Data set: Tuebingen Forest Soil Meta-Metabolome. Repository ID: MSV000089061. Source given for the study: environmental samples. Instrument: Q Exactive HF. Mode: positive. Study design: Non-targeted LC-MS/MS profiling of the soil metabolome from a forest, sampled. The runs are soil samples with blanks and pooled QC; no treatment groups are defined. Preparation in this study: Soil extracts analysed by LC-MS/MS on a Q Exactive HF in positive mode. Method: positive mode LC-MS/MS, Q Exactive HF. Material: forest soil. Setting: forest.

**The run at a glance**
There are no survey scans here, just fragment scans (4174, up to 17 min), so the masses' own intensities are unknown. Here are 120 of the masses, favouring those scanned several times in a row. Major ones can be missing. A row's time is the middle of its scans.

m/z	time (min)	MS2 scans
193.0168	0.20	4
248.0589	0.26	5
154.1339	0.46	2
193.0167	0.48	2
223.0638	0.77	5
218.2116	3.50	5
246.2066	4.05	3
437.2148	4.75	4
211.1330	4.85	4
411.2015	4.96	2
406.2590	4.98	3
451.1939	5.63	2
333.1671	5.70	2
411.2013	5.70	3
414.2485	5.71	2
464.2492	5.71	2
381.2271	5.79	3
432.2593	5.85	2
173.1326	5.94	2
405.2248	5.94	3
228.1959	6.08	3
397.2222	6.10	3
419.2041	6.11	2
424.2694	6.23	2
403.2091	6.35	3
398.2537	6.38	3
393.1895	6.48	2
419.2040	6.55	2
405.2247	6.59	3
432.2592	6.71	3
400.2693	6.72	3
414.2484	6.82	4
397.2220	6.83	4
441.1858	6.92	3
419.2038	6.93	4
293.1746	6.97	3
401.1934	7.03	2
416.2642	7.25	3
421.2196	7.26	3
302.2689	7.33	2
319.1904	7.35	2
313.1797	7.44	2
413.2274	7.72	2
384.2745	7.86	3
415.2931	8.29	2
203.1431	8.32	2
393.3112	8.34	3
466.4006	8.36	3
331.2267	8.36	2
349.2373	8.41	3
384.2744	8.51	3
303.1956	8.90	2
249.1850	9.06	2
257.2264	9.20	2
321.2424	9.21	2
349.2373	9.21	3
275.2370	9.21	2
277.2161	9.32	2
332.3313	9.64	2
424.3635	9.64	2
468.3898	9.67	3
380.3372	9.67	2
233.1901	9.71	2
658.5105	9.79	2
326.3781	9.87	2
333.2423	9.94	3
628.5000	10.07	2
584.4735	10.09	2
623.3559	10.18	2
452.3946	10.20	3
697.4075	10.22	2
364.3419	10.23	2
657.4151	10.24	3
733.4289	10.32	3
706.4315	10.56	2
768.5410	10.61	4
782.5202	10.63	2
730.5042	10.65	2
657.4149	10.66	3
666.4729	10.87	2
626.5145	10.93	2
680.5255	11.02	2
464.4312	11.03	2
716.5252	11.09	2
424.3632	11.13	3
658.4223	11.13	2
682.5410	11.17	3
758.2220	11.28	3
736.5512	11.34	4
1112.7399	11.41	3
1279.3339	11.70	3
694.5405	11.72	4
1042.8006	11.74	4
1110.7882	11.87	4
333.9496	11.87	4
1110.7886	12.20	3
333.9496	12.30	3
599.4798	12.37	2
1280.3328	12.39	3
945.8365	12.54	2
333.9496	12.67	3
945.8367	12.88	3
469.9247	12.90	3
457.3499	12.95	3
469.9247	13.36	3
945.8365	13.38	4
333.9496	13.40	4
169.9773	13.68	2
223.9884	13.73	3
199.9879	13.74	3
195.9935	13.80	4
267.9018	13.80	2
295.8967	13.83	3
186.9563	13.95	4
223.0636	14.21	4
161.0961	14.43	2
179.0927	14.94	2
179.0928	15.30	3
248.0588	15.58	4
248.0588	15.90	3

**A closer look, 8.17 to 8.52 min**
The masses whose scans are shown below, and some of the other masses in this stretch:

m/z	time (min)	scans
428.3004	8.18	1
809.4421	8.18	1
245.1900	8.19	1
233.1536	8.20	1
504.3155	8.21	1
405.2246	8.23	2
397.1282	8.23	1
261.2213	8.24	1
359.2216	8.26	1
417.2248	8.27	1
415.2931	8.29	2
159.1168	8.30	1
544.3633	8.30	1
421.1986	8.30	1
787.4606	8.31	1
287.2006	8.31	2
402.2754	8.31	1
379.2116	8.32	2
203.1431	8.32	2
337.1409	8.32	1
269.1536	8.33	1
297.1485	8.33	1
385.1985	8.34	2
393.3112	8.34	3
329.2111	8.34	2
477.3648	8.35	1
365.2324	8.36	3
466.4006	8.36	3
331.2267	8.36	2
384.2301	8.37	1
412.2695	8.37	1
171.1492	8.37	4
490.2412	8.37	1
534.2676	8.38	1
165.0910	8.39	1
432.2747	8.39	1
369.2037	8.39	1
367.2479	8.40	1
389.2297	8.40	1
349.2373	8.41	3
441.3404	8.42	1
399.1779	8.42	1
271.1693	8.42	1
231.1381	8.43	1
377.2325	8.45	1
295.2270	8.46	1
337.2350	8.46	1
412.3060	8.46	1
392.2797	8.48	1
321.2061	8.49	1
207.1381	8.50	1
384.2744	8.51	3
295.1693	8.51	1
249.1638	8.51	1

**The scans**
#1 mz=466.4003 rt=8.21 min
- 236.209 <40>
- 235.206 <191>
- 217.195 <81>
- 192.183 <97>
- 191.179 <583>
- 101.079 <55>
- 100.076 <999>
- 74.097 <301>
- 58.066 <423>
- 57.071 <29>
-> Fragments with one fitting formula: 100.076 C5H10NO+, 74.097 C4H12N+.

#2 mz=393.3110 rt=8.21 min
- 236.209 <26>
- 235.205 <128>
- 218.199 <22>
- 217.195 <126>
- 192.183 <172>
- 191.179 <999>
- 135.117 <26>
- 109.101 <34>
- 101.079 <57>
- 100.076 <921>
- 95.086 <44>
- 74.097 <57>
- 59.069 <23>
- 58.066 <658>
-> Ion formula probably C23H41N2O3+. Confidence 0.77.
Annotated peaks:
- 235.205 = C16H27O+
- 217.195 = C16H25+
- 191.179 = C14H23+
- 100.076 = C5H10NO+
- 95.086 = C7H11+
- 74.097 = C4H12N+
- 58.066 = C3H8N+

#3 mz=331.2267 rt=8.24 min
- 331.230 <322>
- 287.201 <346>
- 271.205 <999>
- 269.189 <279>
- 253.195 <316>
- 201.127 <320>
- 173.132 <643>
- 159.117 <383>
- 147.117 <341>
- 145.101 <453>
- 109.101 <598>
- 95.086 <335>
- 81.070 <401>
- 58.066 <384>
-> Ion C21H31O3+, likely [M+H]+ of C21H30O3; structure open. Confidence 0.74.
Annotated peaks:
- 331.230 = C21H31O3+ precursor
- 287.201 = C19H27O2+ (C2H4O lost)
- 253.195 = C19H25+ (C2H6O3 lost)
- 201.127 = C14H17O+
- 173.132 = C13H17+
- 159.117 = C12H15+
- 147.117 = C11H15+
- 145.101 = C11H13+
- 109.101 = C8H13+
- 95.086 = C7H11+
- 81.070 = C6H9+

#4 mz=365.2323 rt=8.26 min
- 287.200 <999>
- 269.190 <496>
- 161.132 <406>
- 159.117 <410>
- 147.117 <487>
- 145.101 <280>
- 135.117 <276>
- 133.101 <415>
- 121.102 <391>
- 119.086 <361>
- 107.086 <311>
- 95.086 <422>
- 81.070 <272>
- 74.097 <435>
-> Ion C21H33O5+, likely [M+H]+ of C21H32O5; structure open. Confidence 0.83.
Annotated peaks:
- 287.200 = C19H27O2+ (C2H6O3 lost)
- 269.190 = C19H25O+
- 161.132 = C12H17+
- 159.117 = C12H15+
- 147.117 = C11H15+
- 145.101 = C11H13+
- 135.117 = C10H15+
- 119.086 = C9H11+
- 107.086 = C8H11+
- 95.086 = C7H11+
- 81.070 = C6H9+

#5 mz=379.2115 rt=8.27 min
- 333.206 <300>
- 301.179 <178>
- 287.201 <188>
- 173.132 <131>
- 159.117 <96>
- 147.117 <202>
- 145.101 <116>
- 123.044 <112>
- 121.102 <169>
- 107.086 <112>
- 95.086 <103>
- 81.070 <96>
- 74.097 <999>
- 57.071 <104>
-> Ion C21H31O6+, likely [M+H]+ of C21H30O6; structure open. Confidence 0.91.
Ranked candidates for C21H30O6 [M+H]+:
- CC1C2OC(=O)OC2C2C(C)(C)CCCC2(C)C12CCC1(COC(=O)C1)O2 6%
- COC1CC2(CCC3(O2)C(C)CC2OC(=O)C4(C)CCCC3(C)C24)C(=O)O1 4%
- none of these 90%
Annotated peaks:
- 333.206 = C20H29O4+ (CH2O2 lost)
- 287.201 = C19H27O2+ (C2H4O4 lost)
- 173.132 = C13H17+
- 159.117 = C12H15+
- 147.117 = C11H15+
- 145.101 = C11H13+
- 123.044 = C7H7O2+
- 107.086 = C8H11+
- 95.086 = C7H11+
- 81.070 = C6H9+
- 57.071 = C4H9+

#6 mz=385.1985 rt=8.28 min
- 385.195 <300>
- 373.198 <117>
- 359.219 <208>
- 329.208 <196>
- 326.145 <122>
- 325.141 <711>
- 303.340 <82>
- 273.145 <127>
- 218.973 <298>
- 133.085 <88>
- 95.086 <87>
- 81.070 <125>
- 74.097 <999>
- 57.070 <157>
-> Composition C21H30NaO5+; not identified further. This scan alone may not settle the call.

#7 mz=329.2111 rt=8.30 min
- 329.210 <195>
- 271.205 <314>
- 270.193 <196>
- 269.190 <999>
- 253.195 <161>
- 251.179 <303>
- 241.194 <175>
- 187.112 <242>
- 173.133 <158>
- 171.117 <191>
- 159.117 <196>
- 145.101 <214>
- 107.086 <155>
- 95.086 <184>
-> Composition C21H29O3+; not identified further. Confidence 1.00.
Annotated peaks:
- 329.210 = C21H29O3+ precursor
- 269.190 = C19H25O+ (C2H4O2 lost)
- 253.195 = C19H25+ (C2H4O3 lost)
- 251.179 = C19H23+ (C2H6O3 lost)
- 187.112 = C13H15O+
- 173.133 = C13H17+
- 171.117 = C13H15+
- 159.117 = C12H15+
- 145.101 = C11H13+
- 107.086 = C8H11+
- 95.086 = C7H11+

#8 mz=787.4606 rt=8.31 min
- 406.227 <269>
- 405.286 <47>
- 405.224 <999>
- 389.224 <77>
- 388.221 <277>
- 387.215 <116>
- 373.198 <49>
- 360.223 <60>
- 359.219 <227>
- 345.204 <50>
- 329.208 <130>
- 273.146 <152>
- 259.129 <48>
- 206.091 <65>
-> Composition C42H68NaO12+; not identified further. Confidence 0.91. Class: Macrolides and analogues.
Annotated peaks:
- 405.286 = C21H41O7+
- 405.224 = C21H34NaO6+
- 387.215 = C21H32NaO5+
- 345.204 = C19H30NaO4+
- 273.146 = C15H22NaO3+

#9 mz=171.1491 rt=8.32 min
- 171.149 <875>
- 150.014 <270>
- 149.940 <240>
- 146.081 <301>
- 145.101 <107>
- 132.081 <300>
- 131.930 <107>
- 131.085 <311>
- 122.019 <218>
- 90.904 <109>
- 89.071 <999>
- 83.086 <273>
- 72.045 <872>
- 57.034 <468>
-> Ion C9H19N2O+, likely [M+H]+ of C9H18N2O; structure open. Confidence 0.95.
Annotated peaks:
- 171.149 = C9H19N2O+ precursor
- 89.071 = C3H9N2O+ (C6H10 lost)
- 83.086 = C6H11+ (C3H8N2O lost)
- 72.045 = C3H6NO+ (C6H13N lost)
- 57.034 = C3H5O+

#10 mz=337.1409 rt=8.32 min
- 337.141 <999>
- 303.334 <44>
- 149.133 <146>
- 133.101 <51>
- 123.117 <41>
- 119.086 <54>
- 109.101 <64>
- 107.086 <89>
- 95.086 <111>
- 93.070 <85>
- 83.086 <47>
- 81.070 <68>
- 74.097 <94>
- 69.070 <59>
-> Ion formula probably C19H22NaO4+. Confidence 0.85.
Annotated peaks:
- 337.141 = C19H22NaO4+ precursor
- 149.133 = C11H17+
- 123.117 = C9H15+
- 119.086 = C9H11+
- 109.101 = C8H13+
- 107.086 = C8H11+
- 95.086 = C7H11+
- 93.070 = C7H9+
- 83.086 = C6H11+
- 81.070 = C6H9+
- 69.070 = C5H9+

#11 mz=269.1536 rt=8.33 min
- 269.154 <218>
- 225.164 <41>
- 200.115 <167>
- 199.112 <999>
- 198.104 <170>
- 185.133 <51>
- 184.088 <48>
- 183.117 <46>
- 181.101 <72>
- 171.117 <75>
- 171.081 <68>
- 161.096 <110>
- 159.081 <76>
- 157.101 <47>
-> Composition C18H21O2+; not identified further. Confidence 0.96.
Annotated peaks:
- 269.154 = C18H21O2+ precursor
- 225.164 = C17H21+ (CO2 lost)
- 199.112 = C14H15O+ (C4H6O lost)
- 198.104 = C14H14O+•
- 185.133 = C14H17+ (C4H4O2 lost)
- 183.117 = C14H15+ (C4H6O2 lost)
- 181.101 = C14H13+ (C4H8O2 lost)
- 171.117 = C13H15+ (C5H6O2 lost)
- 171.081 = C12H11O+ (C6H10O lost)
- 161.096 = C11H13O+
- 159.081 = C11H11O+
- 157.101 = C12H13+

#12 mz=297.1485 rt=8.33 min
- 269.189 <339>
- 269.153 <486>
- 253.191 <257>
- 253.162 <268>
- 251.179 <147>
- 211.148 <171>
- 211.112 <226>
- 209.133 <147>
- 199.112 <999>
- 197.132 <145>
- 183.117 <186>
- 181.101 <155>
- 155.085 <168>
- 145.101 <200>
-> Composition C19H21O3+; not identified further. Possibly formed in the source. Confidence 1.00.
Annotated peaks:
- 211.148 = C16H19+ (C3H2O3 lost)
- 211.112 = C15H15O+ (C4H6O2 lost)
- 209.133 = C16H17+ (C3H4O3 lost)
- 199.112 = C14H15O+ (C5H6O2 lost)
- 197.132 = C15H17+
- 183.117 = C14H15+
- 181.101 = C14H13+
- 155.085 = C12H11+
- 145.101 = C11H13+

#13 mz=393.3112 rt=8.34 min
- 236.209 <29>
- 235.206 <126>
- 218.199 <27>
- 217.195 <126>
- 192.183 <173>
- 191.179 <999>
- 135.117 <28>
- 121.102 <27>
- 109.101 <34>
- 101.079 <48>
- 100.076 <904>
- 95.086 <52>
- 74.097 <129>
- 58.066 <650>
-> Ion formula probably C23H41N2O3+. Confidence 0.77.
Annotated peaks:
- 235.206 = C16H27O+
- 217.195 = C16H25+
- 191.179 = C14H23+
- 100.076 = C5H10NO+
- 95.086 = C7H11+
- 74.097 = C4H12N+
- 58.066 = C3H8N+

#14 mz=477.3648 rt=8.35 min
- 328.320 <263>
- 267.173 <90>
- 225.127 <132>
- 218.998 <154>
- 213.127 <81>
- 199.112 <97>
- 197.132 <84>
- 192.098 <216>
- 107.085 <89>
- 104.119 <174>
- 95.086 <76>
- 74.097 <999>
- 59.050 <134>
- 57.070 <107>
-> Fragments with one fitting formula: 107.085 C8H11+, 104.119 C4H14N3+, 95.086 C7H11+, 74.097 C4H12N+.

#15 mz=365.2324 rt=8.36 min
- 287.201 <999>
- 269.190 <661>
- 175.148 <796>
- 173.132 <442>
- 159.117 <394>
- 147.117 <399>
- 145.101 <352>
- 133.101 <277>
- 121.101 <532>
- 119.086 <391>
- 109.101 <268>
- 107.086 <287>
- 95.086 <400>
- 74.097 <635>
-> Ion C21H33O5+, likely [M+H]+ of C21H32O5; structure open. Confidence 0.85.
Annotated peaks:
- 287.201 = C19H27O2+ (C2H6O3 lost)
- 269.190 = C19H25O+
- 175.148 = C13H19+
- 173.132 = C13H17+
- 159.117 = C12H15+
- 147.117 = C11H15+
- 145.101 = C11H13+
- 119.086 = C9H11+
- 109.101 = C8H13+
- 107.086 = C8H11+
- 95.086 = C7H11+

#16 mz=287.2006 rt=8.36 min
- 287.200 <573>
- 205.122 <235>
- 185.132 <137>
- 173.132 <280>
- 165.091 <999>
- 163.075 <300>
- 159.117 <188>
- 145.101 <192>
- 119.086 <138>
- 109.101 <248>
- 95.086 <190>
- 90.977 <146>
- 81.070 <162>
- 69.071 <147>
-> Composition C19H27O2+; not identified further. Confidence 1.00.
Annotated peaks:
- 287.200 = C19H27O2+ precursor
- 205.122 = C13H17O2+ (C6H10 lost)
- 185.132 = C14H17+
- 173.132 = C13H17+
- 165.091 = C10H13O2+
- 163.075 = C10H11O2+
- 159.117 = C12H15+
- 145.101 = C11H13+
- 119.086 = C9H11+
- 109.101 = C8H13+
- 95.086 = C7H11+
- 81.070 = C6H9+
- 69.071 = C5H9+

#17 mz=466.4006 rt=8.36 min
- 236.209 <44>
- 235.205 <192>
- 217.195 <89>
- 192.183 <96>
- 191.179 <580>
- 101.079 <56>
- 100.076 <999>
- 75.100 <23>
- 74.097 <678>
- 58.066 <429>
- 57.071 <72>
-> Tentative formulas, best first: C27H52N3O3+ 0.75. The first would be C27H51N3O3 as [M+H]+. If C27H52N3O3+: assigned product ions: 235.205 C16H27O+, 217.195 C16H25+, 191.179 C14H23+, 100.076 C5H10NO+, 74.097 C4H12N+, 58.066 C3H8N+, 57.071 C4H9+.

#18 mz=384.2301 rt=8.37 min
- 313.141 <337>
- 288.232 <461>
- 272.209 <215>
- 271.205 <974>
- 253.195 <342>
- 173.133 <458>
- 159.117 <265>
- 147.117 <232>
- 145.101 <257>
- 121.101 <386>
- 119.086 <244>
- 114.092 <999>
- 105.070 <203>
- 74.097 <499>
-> Fragments with one fitting formula: 173.133 C13H17+, 159.117 C12H15+, 147.117 C11H15+, 145.101 C11H13+, 119.086 C9H11+, 114.092 C6H12NO+, 105.070 C8H9+, 74.097 C4H12N+.

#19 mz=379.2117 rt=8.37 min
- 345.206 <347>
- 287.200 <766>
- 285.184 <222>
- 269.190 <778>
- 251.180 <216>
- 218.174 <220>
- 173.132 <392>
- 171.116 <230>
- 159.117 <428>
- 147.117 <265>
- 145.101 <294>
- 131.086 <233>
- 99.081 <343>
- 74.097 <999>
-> Ion C21H31O6+, likely [M+H]+ of C21H30O6; structure open. This scan alone may not settle the call. Confidence 0.84.
Annotated peaks:
- 287.200 = C19H27O2+ (C2H4O4 lost)
- 269.190 = C19H25O+
- 251.180 = C19H23+
- 173.132 = C13H17+
- 171.116 = C13H15+
- 159.117 = C12H15+
- 147.117 = C11H15+
- 145.101 = C11H13+
- 131.086 = C10H11+
- 99.081 = C6H11O+

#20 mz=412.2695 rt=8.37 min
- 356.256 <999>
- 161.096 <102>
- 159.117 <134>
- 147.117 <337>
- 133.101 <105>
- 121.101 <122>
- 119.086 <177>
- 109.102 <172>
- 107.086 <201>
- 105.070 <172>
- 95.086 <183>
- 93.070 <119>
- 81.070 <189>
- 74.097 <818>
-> Composition C22H38NO6+; not identified further. Confidence 0.97.
Annotated peaks:
- 161.096 = C11H13O+
- 159.117 = C12H15+
- 147.117 = C11H15+
- 119.086 = C9H11+
- 109.102 = C8H13+
- 107.086 = C8H11+
- 105.070 = C8H9+
- 95.086 = C7H11+
- 93.070 = C7H9+
- 81.070 = C6H9+

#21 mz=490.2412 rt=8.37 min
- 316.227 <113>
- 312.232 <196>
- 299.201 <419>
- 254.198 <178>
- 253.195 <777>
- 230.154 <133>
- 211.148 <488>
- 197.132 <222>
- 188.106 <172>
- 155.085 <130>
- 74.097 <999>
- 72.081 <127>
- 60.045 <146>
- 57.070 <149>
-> Fragments with one fitting formula: 155.085 C12H11+, 74.097 C4H12N+, 72.081 C4H10N+.

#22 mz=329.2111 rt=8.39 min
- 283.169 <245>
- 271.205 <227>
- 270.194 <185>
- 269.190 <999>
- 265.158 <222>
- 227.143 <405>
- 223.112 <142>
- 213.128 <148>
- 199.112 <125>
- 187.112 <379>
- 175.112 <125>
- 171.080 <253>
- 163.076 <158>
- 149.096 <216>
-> Ion C21H29O3+, likely [M+H]+ of C21H28O3; structure open. Confidence 0.84.
Ranked candidates for C21H28O3 [M+H]+:
- methyl 7-oxodehydroabietate, COC(=O)C1(C)CCCC2(C)c3ccc(C(C)C)cc3C(=O)CC12 26%
- COC(=O)C1(C)CCCC2(C)c3cc(O)c(C(C)C)cc3C=CC12 9%
- none of these 65%
Annotated peaks:
- 283.169 = C19H23O2+ (C2H6O lost)
- 269.190 = C19H25O+ (C2H4O2 lost)
- 265.158 = C19H21O+
- 227.143 = C16H19O+
- 213.128 = C15H17O+
- 199.112 = C14H15O+
- 187.112 = C13H15O+
- 175.112 = C12H15O+
- 171.080 = C12H11O+
- 163.076 = C10H11O2+
- 149.096 = C10H13O+

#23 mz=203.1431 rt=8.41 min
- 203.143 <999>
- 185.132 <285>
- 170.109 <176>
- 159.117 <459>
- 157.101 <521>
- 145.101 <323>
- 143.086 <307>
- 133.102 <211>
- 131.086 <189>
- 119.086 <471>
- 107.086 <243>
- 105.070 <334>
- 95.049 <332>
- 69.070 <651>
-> Composition C14H19O+; not identified further. Confidence 1.00.
Annotated peaks:
- 203.143 = C14H19O+ precursor
- 185.132 = C14H17+ (H2O lost)
- 170.109 = C13H14+•
- 159.117 = C12H15+ (C2H4O lost)
- 157.101 = C12H13+ (C2H6O lost)
- 145.101 = C11H13+ (C3H6O lost)
- 143.086 = C11H11+ (C3H8O lost)
- 131.086 = C10H11+ (C4H8O lost)
- 119.086 = C9H11+ (C5H8O lost)
- 107.086 = C8H11+ (C6H8O lost)
- 105.070 = C8H9+ (C6H10O lost)
- 95.049 = C6H7O+
- 69.070 = C5H9+

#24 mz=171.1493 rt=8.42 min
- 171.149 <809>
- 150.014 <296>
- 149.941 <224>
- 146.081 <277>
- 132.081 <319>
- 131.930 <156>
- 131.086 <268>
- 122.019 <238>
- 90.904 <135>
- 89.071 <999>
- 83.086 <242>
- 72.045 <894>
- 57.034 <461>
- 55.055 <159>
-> Ion C9H19N2O+, likely [M+H]+ of C9H18N2O; structure open. Confidence 0.72.
Annotated peaks:
- 171.149 = C9H19N2O+ precursor
- 89.071 = C3H9N2O+ (C6H10 lost)
- 83.086 = C6H11+ (C3H8N2O lost)
- 72.045 = C3H6NO+ (C6H13N lost)
- 57.034 = C3H5O+
- 55.055 = C4H7+

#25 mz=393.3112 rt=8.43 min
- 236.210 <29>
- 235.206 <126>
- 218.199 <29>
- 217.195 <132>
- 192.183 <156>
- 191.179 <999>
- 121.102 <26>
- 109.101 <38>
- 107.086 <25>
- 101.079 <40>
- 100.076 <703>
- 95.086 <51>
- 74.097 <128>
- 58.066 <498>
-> Ion formula probably C23H41N2O3+. Confidence 0.77.
Annotated peaks:
- 235.206 = C16H27O+
- 217.195 = C16H25+
- 191.179 = C14H23+
- 100.076 = C5H10NO+
- 95.086 = C7H11+
- 74.097 = C4H12N+
- 58.066 = C3H8N+

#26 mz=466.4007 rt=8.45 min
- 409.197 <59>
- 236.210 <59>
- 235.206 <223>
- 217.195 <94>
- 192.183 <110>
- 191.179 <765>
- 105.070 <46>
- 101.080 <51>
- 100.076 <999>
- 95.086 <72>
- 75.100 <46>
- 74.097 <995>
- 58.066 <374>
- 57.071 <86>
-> Tentative formulas, best first: C27H52N3O3+ 0.53. The first would be C27H51N3O3 as [M+H]+. If C27H52N3O3+: fragments: 235.206 C16H27O+, 217.195 C16H25+, 191.179 C14H23+, 105.070 C8H9+, 100.076 C5H10NO+, 95.086 C7H11+, 74.097 C4H12N+, 58.066 C3H8N+, 57.071 C4H9+.

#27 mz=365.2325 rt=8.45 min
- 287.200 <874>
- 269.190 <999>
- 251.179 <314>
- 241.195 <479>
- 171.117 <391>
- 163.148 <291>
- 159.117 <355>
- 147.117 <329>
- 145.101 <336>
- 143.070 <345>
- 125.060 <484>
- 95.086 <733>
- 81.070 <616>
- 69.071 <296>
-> Composition C21H33O5+; not identified further. Confidence 1.00.
Annotated peaks:
- 287.200 = C19H27O2+ (C2H6O3 lost)
- 269.190 = C19H25O+
- 251.179 = C19H23+
- 241.195 = C18H25+
- 171.117 = C13H15+
- 163.148 = C12H19+
- 159.117 = C12H15+
- 147.117 = C11H15+
- 145.101 = C11H13+
- 143.070 = C7H11O3+
- 125.060 = C7H9O2+
- 95.086 = C7H11+
- 81.070 = C6H9+
- 69.071 = C5H9+

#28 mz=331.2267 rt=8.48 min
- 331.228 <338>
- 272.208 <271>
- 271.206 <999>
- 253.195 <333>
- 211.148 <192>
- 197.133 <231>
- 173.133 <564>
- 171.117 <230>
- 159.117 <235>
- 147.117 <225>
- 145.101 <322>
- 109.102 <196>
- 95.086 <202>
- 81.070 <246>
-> Composition C21H31O3+; not identified further. Confidence 1.00.
Annotated peaks:
- 331.228 = C21H31O3+ precursor
- 271.206 = C19H27O+ (C2H4O2 lost)
- 253.195 = C19H25+ (C2H6O3 lost)
- 211.148 = C16H19+
- 197.133 = C15H17+
- 173.133 = C13H17+
- 171.117 = C13H15+
- 159.117 = C12H15+
- 147.117 = C11H15+
- 145.101 = C11H13+
- 109.102 = C8H13+
- 95.086 = C7H11+
- 81.070 = C6H9+

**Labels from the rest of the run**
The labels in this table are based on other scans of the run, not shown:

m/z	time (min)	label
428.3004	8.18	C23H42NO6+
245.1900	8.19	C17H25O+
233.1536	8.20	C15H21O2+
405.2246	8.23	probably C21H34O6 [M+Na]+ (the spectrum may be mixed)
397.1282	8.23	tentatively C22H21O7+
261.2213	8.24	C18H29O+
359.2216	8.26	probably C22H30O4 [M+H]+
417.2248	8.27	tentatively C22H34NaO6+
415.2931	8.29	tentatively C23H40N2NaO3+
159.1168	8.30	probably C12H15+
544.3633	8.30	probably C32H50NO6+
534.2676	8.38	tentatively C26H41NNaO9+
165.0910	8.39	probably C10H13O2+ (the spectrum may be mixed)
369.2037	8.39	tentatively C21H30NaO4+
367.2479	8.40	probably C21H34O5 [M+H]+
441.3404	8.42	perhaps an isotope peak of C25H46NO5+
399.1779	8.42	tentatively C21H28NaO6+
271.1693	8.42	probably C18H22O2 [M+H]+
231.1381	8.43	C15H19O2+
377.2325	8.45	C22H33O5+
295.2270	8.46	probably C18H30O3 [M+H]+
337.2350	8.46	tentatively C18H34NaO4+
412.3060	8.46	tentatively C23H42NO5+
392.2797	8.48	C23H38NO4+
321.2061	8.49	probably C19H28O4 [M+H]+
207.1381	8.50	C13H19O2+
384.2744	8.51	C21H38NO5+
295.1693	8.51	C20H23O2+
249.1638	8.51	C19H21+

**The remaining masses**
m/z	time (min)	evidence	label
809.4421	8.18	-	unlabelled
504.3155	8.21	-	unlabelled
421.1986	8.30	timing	probably [M+K]+ of the molecule that gives 405.2246 (C21H34O6)
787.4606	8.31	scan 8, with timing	probably [2M+Na]+ of the molecule that gives 405.2246 (C21H34O6)
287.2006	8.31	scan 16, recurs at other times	C19H27O2+ (perhaps background, or a peak's tail)
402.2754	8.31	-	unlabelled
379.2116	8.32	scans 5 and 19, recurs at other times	probably C21H30O6 [M+H]+ (perhaps background, or a peak's tail)
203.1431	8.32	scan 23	C14H19O+
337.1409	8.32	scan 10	tentatively C19H22NaO4+
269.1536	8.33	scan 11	C18H21O2+
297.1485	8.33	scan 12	C19H21O3+
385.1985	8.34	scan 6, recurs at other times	probably C21H30NaO5+ (perhaps background, or a peak's tail)
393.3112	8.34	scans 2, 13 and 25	tentatively C23H41N2O3+
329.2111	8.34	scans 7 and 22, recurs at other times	probably C21H28O3 [M+H]+ (perhaps background, or a peak's tail)
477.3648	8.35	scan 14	unlabelled
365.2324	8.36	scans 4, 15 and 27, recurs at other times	probably C21H32O5 [M+H]+ (perhaps background, or a peak's tail)
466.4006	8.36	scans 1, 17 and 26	unlabelled
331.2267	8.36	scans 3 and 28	probably C21H30O3 [M+H]+
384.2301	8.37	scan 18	unlabelled
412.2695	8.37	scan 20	C22H38NO6+
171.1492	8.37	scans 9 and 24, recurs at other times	probably C9H18N2O [M+H]+ (perhaps background, or a peak's tail)
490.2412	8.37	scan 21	unlabelled
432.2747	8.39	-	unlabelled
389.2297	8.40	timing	probably [M+Na]+ of the molecule that gives 367.2479 (C21H34O5)
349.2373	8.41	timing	probably [M+H-H2O]+ of the molecule that gives 367.2479 (C21H34O5)

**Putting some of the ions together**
- At 8.23 min, 3 masses probably come from one molecule, C21H34O6: 405.2246 [M+Na]+, 421.1986 [M+K]+ and 787.4606 [2M+Na]+.
- At 8.40 min, 3 masses probably come from one molecule, C21H34O5: 367.2479 [M+H]+, 389.2297 [M+Na]+ and 349.2373 [M+H-H2O]+.